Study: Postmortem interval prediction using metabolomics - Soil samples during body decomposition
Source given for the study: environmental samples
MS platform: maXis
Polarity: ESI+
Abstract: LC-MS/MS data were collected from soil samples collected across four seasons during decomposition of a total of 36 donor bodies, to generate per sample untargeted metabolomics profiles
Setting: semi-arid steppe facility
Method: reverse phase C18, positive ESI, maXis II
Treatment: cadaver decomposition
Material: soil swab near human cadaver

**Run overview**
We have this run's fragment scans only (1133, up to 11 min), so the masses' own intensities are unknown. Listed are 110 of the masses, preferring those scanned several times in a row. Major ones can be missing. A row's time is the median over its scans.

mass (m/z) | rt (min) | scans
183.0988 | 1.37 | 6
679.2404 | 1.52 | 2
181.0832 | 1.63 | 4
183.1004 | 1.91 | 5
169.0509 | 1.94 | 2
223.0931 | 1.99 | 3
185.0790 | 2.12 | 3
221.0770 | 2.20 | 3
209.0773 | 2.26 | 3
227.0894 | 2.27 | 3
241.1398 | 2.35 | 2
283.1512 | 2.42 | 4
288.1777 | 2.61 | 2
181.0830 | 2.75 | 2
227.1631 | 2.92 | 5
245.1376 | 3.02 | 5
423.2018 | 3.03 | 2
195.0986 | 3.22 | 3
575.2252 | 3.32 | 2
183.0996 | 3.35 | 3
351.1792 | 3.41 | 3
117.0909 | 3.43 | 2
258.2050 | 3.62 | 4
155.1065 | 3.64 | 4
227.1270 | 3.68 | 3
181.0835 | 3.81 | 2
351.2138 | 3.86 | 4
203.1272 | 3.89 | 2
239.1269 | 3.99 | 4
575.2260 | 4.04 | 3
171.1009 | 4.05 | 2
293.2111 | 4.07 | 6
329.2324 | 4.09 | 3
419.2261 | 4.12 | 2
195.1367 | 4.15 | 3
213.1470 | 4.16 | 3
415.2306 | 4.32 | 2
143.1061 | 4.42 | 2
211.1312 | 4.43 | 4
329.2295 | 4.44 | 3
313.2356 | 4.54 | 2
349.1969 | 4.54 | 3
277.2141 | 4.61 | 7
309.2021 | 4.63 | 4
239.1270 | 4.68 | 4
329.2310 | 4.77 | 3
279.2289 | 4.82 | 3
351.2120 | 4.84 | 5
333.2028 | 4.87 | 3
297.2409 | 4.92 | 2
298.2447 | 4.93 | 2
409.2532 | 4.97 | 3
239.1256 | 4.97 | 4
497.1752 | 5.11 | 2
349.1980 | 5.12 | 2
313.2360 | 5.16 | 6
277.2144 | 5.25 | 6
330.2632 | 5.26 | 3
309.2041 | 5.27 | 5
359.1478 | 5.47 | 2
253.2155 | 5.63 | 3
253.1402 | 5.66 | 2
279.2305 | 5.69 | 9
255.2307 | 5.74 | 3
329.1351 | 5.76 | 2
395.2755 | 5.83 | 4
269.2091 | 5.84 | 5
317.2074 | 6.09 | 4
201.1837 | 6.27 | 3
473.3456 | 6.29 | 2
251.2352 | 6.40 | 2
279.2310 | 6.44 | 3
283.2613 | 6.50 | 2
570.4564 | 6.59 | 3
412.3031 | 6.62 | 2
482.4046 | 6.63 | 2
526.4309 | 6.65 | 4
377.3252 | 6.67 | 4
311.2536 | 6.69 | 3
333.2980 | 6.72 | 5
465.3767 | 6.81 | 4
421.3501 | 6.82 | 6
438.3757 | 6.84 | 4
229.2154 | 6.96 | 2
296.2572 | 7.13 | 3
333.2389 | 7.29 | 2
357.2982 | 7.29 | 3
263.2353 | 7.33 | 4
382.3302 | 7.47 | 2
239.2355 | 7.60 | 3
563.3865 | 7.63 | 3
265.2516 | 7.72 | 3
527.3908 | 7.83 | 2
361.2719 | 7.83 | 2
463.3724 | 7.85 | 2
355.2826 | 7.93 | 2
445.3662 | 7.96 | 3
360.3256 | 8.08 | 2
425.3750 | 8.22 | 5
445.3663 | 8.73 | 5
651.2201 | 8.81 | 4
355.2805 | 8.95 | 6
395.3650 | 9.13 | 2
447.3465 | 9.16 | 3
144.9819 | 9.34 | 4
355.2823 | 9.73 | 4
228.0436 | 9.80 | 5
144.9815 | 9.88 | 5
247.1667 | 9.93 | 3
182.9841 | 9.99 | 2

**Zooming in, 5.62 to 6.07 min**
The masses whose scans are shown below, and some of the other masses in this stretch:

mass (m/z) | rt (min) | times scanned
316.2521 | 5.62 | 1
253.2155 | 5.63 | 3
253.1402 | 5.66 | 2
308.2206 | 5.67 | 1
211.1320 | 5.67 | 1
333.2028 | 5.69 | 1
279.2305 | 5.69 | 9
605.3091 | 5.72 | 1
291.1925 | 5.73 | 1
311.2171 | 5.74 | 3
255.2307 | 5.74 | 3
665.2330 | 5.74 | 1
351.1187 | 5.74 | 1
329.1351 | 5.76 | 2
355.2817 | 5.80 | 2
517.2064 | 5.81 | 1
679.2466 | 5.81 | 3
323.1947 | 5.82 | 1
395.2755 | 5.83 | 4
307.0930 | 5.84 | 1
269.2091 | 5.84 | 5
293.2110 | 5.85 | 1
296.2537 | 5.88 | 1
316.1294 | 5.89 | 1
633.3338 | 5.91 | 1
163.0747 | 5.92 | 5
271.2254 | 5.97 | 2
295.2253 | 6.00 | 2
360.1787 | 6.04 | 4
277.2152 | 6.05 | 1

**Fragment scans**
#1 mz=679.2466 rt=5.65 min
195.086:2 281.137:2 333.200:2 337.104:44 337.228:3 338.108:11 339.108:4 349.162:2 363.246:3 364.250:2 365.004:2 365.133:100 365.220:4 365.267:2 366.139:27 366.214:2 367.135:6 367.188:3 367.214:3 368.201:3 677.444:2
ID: Ion formula probably C38H40NaO10+. Another ion of the same compound would help confirm this.

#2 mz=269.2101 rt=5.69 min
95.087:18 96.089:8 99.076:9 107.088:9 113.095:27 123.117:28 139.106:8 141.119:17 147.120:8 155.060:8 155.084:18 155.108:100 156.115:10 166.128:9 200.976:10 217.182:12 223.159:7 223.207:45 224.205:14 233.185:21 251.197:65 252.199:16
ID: Ion formula probably C16H29O3+.
Annotated peaks:
- m/z 223.207 C15H27O+ loss of CH2O2
- m/z 217.182 C12H25O3+ loss of C4H4
- m/z 155.108 C9H15O2+ loss of C7H14O
- m/z 123.117 C9H15+ loss of C7H14O3
- m/z 113.095 C7H13O+ loss of C9H16O2
- m/z 95.087 C7H11+ loss of C9H18O3

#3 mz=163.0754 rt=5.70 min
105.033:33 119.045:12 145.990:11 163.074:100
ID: Likely formula C10H10O2 ([M+H]+, ion C10H11O2+).
Ranked candidates for C10H10O2 [M+H]+:
- 29% 3-methyl-2,4-benzodioxepine, CC1OC=c2ccccc2=CO1
- 9% 1-(7-methoxycyclohepta-1,3,4,6-tetraen-1-yl)ethanone, COC1=CC=C=CC=C1C(C)=O
- 8% Benzoylacetone, CC(=O)CC(=O)c1ccccc1
- 54% other
Annotated peaks:
- m/z 163.074 C10H11O2+ (precursor)
- m/z 105.033 C7H5O+ loss of C3H6O

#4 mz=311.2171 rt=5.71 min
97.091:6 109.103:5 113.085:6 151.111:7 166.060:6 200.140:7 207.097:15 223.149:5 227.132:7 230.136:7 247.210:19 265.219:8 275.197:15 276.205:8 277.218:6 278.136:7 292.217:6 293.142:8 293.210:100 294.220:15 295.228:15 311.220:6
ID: Likely formula C18H30O4 ([M+H]+, ion C18H31O4+). This scan alone may not settle the call.
Annotated peaks:
- m/z 311.220 C18H31O4+ (precursor)
- m/z 293.210 C18H29O3+ loss of H2O
- m/z 265.219 C17H29O2+ loss of CH2O2
- m/z 223.149 C17H19+
- m/z 151.111 C10H15O+ loss of C8H16O3

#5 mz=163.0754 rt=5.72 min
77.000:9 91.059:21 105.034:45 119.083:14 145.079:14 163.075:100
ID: Ion formula probably C10H11O2+.

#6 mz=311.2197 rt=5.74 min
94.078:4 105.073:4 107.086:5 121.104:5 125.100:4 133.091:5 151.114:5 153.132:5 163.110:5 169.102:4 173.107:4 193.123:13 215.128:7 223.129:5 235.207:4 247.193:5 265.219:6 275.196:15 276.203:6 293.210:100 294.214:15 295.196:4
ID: Likely formula C18H30O4 ([M+H]+, ion C18H31O4+).
Annotated peaks:
- m/z 293.210 C18H29O3+ loss of H2O
- m/z 265.219 C17H29O2+ loss of CH2O2
- m/z 235.207 C16H27O+ loss of C2H4O3
- m/z 215.128 C11H19O4+ loss of C7H12
- m/z 193.123 C12H17O2+ loss of C6H14O2
- m/z 169.102 C13H13+
- m/z 107.086 C8H11+

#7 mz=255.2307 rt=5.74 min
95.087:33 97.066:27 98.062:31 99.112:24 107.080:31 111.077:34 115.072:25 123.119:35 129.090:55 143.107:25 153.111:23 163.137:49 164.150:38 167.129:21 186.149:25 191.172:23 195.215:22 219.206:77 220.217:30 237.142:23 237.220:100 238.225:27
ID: Neutral losses: H2O to 237.220. Low-mass fragments fit 95.087 C7H11+.

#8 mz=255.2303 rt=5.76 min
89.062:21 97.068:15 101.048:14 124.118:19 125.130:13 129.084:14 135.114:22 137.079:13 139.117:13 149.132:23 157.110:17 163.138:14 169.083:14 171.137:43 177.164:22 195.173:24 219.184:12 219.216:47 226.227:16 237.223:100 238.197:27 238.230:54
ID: Likely formula C16H30O2 ([M+H]+, ion C16H31O2+). Much of the strong signal is not assigned to this ion.

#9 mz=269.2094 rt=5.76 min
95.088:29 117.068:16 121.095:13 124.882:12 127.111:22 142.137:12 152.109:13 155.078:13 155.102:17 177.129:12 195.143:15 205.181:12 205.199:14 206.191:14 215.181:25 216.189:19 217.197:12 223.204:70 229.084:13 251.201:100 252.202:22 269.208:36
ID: Ion formula probably C16H29O3+.
Annotated peaks:
- m/z 269.208 C16H29O3+ (precursor)
- m/z 251.201 C16H27O2+ loss of H2O
- m/z 223.204 C15H27O+ loss of CH2O2
- m/z 215.181 C16H23+ loss of 3 H2O
- m/z 205.181 C11H25O3+ loss of C5H4
- m/z 127.111 C8H15O+ loss of C8H14O2
- m/z 117.068 C9H9+

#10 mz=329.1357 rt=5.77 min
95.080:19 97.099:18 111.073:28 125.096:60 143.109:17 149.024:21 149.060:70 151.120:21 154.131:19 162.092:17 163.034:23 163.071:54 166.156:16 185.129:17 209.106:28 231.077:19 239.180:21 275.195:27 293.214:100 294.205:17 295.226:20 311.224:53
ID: Ion formula probably C19H21O5+. This scan alone may not settle the call. Much of the strong signal is not assigned to this ion.

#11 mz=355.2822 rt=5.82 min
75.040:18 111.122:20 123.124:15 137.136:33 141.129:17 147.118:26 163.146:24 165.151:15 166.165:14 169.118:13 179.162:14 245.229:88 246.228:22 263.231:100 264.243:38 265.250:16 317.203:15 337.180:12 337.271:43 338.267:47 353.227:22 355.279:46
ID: The ion is C21H39O4+. Much of the strong signal is not assigned to this ion.

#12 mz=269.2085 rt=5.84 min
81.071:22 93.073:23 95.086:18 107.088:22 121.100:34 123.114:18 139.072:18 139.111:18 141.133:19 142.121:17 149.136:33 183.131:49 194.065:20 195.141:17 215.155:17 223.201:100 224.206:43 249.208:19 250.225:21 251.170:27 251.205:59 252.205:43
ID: Ion formula probably C16H29O3+. This scan alone may not settle the call. Much of the strong signal is not assigned to this ion.

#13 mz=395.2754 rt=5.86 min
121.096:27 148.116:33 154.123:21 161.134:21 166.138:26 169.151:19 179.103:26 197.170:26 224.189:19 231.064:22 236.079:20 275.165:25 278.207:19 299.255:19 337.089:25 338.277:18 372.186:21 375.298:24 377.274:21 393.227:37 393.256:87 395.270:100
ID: Low-mass fragments fit 121.096 C4H13N2O2+.

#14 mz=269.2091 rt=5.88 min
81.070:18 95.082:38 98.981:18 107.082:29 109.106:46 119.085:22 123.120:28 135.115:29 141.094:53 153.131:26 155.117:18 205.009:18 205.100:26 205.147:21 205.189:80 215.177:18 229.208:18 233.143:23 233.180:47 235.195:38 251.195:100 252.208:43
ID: Ion formula probably C16H29O3+. This scan alone may not settle the call. Much of the strong signal is not assigned to this ion.

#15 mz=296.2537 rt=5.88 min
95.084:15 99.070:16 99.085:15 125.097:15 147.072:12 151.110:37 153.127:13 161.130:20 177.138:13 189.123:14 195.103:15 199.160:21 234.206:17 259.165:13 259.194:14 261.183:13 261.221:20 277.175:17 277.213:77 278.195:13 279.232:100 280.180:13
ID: Ion formula probably C18H34NO2+. This scan alone may not settle the call. Much of the strong signal is not assigned to this ion.

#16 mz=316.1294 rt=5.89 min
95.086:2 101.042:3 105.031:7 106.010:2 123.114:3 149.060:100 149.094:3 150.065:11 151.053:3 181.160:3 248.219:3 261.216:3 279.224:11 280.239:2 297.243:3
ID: Tentative formulas, best first: C16H18N3O4+, score 0.23.

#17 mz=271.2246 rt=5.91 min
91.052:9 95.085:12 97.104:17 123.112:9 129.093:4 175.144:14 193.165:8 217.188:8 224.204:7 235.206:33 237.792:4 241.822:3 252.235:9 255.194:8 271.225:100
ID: Ion formula probably C16H31O3+. This scan alone may not settle the call.

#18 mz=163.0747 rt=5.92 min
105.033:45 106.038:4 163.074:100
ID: Likely formula C10H10O2 ([M+H]+, ion C10H11O2+).
Ranked candidates for C10H10O2 [M+H]+:
- 25% Allyl benzoate, C=CCOC(=O)c1ccccc1
- 11% Benzoylacetone, CC(=O)CC(=O)c1ccccc1
- 11% 5-ethoxy-2-benzofuran, CCOc1ccc2cocc2c1
- 53% other
Annotated peaks:
- m/z 163.074 C10H11O2+ (precursor)
- m/z 105.033 C7H5O+ loss of C3H6O

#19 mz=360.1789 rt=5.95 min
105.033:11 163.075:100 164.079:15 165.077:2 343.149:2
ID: [M+NH4]+ of C20H22O5; best candidate, uncertain: Di(propylene glycol) dibenzoate, CC(COCC(C)OC(=O)c1ccccc1)OC(=O)c1ccccc1.
Ranked candidates for C20H22O5 [M+NH4]+:
- 62% Di(propylene glycol) dibenzoate, CC(COCC(C)OC(=O)c1ccccc1)OC(=O)c1ccccc1
- 14% 2-(2-benzoyloxypropoxy)propyl benzoate, CC(COC(=O)c1ccccc1)OCC(C)OC(=O)c1ccccc1
- 6% 2-(1-benzoyloxypropan-2-yloxy)propyl benzoate, CC(COC(=O)c1ccccc1)OC(C)COC(=O)c1ccccc1
- 4% 3-(3-benzoyloxypropoxy)propyl benzoate, O=C(OCCCOCCCOC(=O)c1ccccc1)c1ccccc1
- 14% other
Annotated peaks:
- m/z 163.075 C10H11O2+ loss of C10H15NO3
- m/z 105.033 C7H5O+

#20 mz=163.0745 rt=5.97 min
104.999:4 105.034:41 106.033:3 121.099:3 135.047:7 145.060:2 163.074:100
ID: The ion is C10H11O2+.
Ranked candidates:
- 20% Allyl benzoate, C=CCOC(=O)c1ccccc1 as [M+H]+
- 11% Benzoylacetone, CC(=O)CC(=O)c1ccccc1 as [M+H]+
- 6% 3-hydroxypropyl benzoate, O=C(OCCCO)c1ccccc1 as [M+H-H2O]+
- 63% other
Annotated peaks:
- m/z 163.074 C10H11O2+ (precursor)
- m/z 105.034 C7H5O+ loss of C3H6O

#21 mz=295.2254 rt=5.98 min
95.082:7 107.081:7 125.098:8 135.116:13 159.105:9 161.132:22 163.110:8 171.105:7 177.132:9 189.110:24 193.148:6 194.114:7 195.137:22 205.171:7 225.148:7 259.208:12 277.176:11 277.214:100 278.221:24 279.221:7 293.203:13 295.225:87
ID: The ion is C18H31O3+.
Annotated peaks:
- m/z 295.225 C18H31O3+ (precursor)
- m/z 277.214 C18H29O2+ loss of H2O
- m/z 259.208 C18H27O+ loss of 2 H2O
- m/z 225.148 C13H21O3+ loss of C5H10
- m/z 195.137 C12H19O2+ loss of C6H12O
- m/z 161.132 C12H17+ loss of C6H14O3
- m/z 135.116 C10H15+ loss of C8H16O3
- m/z 125.098 C8H13O+ loss of C10H18O2

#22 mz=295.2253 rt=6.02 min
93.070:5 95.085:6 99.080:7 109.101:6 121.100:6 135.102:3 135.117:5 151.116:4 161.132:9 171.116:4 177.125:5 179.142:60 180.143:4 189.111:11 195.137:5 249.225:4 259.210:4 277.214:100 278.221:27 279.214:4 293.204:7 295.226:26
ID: Level 3: C18H30O3 | [M+H]+ | FA 18:3;O or isomer.
Annotated peaks:
- m/z 295.226 C18H31O3+ (precursor)
- m/z 277.214 C18H29O2+ loss of H2O
- m/z 195.137 C12H19O2+ loss of C6H12O
- m/z 179.142 C12H19O+ loss of C6H12O2
- m/z 161.132 C12H17+ loss of C6H14O3
- m/z 135.117 C10H15+ loss of C8H16O3
- m/z 121.100 C9H13+ loss of C9H18O3
- m/z 109.101 C8H13+ loss of C10H18O3
- m/z 99.080 C6H11O+ loss of C12H20O2
- m/z 95.085 C7H11+
- m/z 93.070 C7H9+

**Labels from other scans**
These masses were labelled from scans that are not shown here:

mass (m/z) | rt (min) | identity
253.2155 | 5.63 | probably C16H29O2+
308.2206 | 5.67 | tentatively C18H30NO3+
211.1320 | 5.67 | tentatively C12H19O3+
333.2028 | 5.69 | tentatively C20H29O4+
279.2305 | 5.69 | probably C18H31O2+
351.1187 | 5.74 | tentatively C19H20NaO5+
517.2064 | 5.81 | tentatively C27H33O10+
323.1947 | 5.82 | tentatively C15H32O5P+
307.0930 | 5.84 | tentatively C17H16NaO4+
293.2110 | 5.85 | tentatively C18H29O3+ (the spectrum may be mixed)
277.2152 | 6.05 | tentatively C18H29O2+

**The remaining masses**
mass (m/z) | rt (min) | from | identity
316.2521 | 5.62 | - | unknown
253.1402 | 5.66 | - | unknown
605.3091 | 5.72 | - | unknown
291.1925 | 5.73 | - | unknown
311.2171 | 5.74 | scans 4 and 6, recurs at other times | probably C18H30O4 [M+H]+ (perhaps background, or a peak's tail)
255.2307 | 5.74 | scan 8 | probably C16H30O2 [M+H]+ (the spectrum may be mixed)
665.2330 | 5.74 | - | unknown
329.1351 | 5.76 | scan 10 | tentatively C19H21O5+ (the spectrum may be mixed)
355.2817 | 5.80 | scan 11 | probably C21H39O4+ (the spectrum may be mixed)
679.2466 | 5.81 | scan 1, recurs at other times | tentatively C38H40NaO10+ (perhaps background, or a peak's tail)
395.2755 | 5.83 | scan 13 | unknown
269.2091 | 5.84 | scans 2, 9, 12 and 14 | tentatively C16H29O3+
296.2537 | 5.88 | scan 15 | tentatively C18H34NO2+ (the spectrum may be mixed)
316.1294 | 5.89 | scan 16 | unknown
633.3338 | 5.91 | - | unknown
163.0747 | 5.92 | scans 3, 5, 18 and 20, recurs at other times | probably C10H10O2 [M+H]+ (perhaps background, or a peak's tail)
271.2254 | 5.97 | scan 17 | tentatively C16H31O3+
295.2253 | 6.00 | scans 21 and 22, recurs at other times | tentatively FA 18:3;O or an isomer, C18H30O3 [M+H]+ (perhaps background, or a peak's tail)
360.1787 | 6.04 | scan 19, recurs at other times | tentatively Di(propylene glycol) dibenzoate, C20H22O5 [M+NH4]+, usually a lab contaminant (perhaps background, or a peak's tail)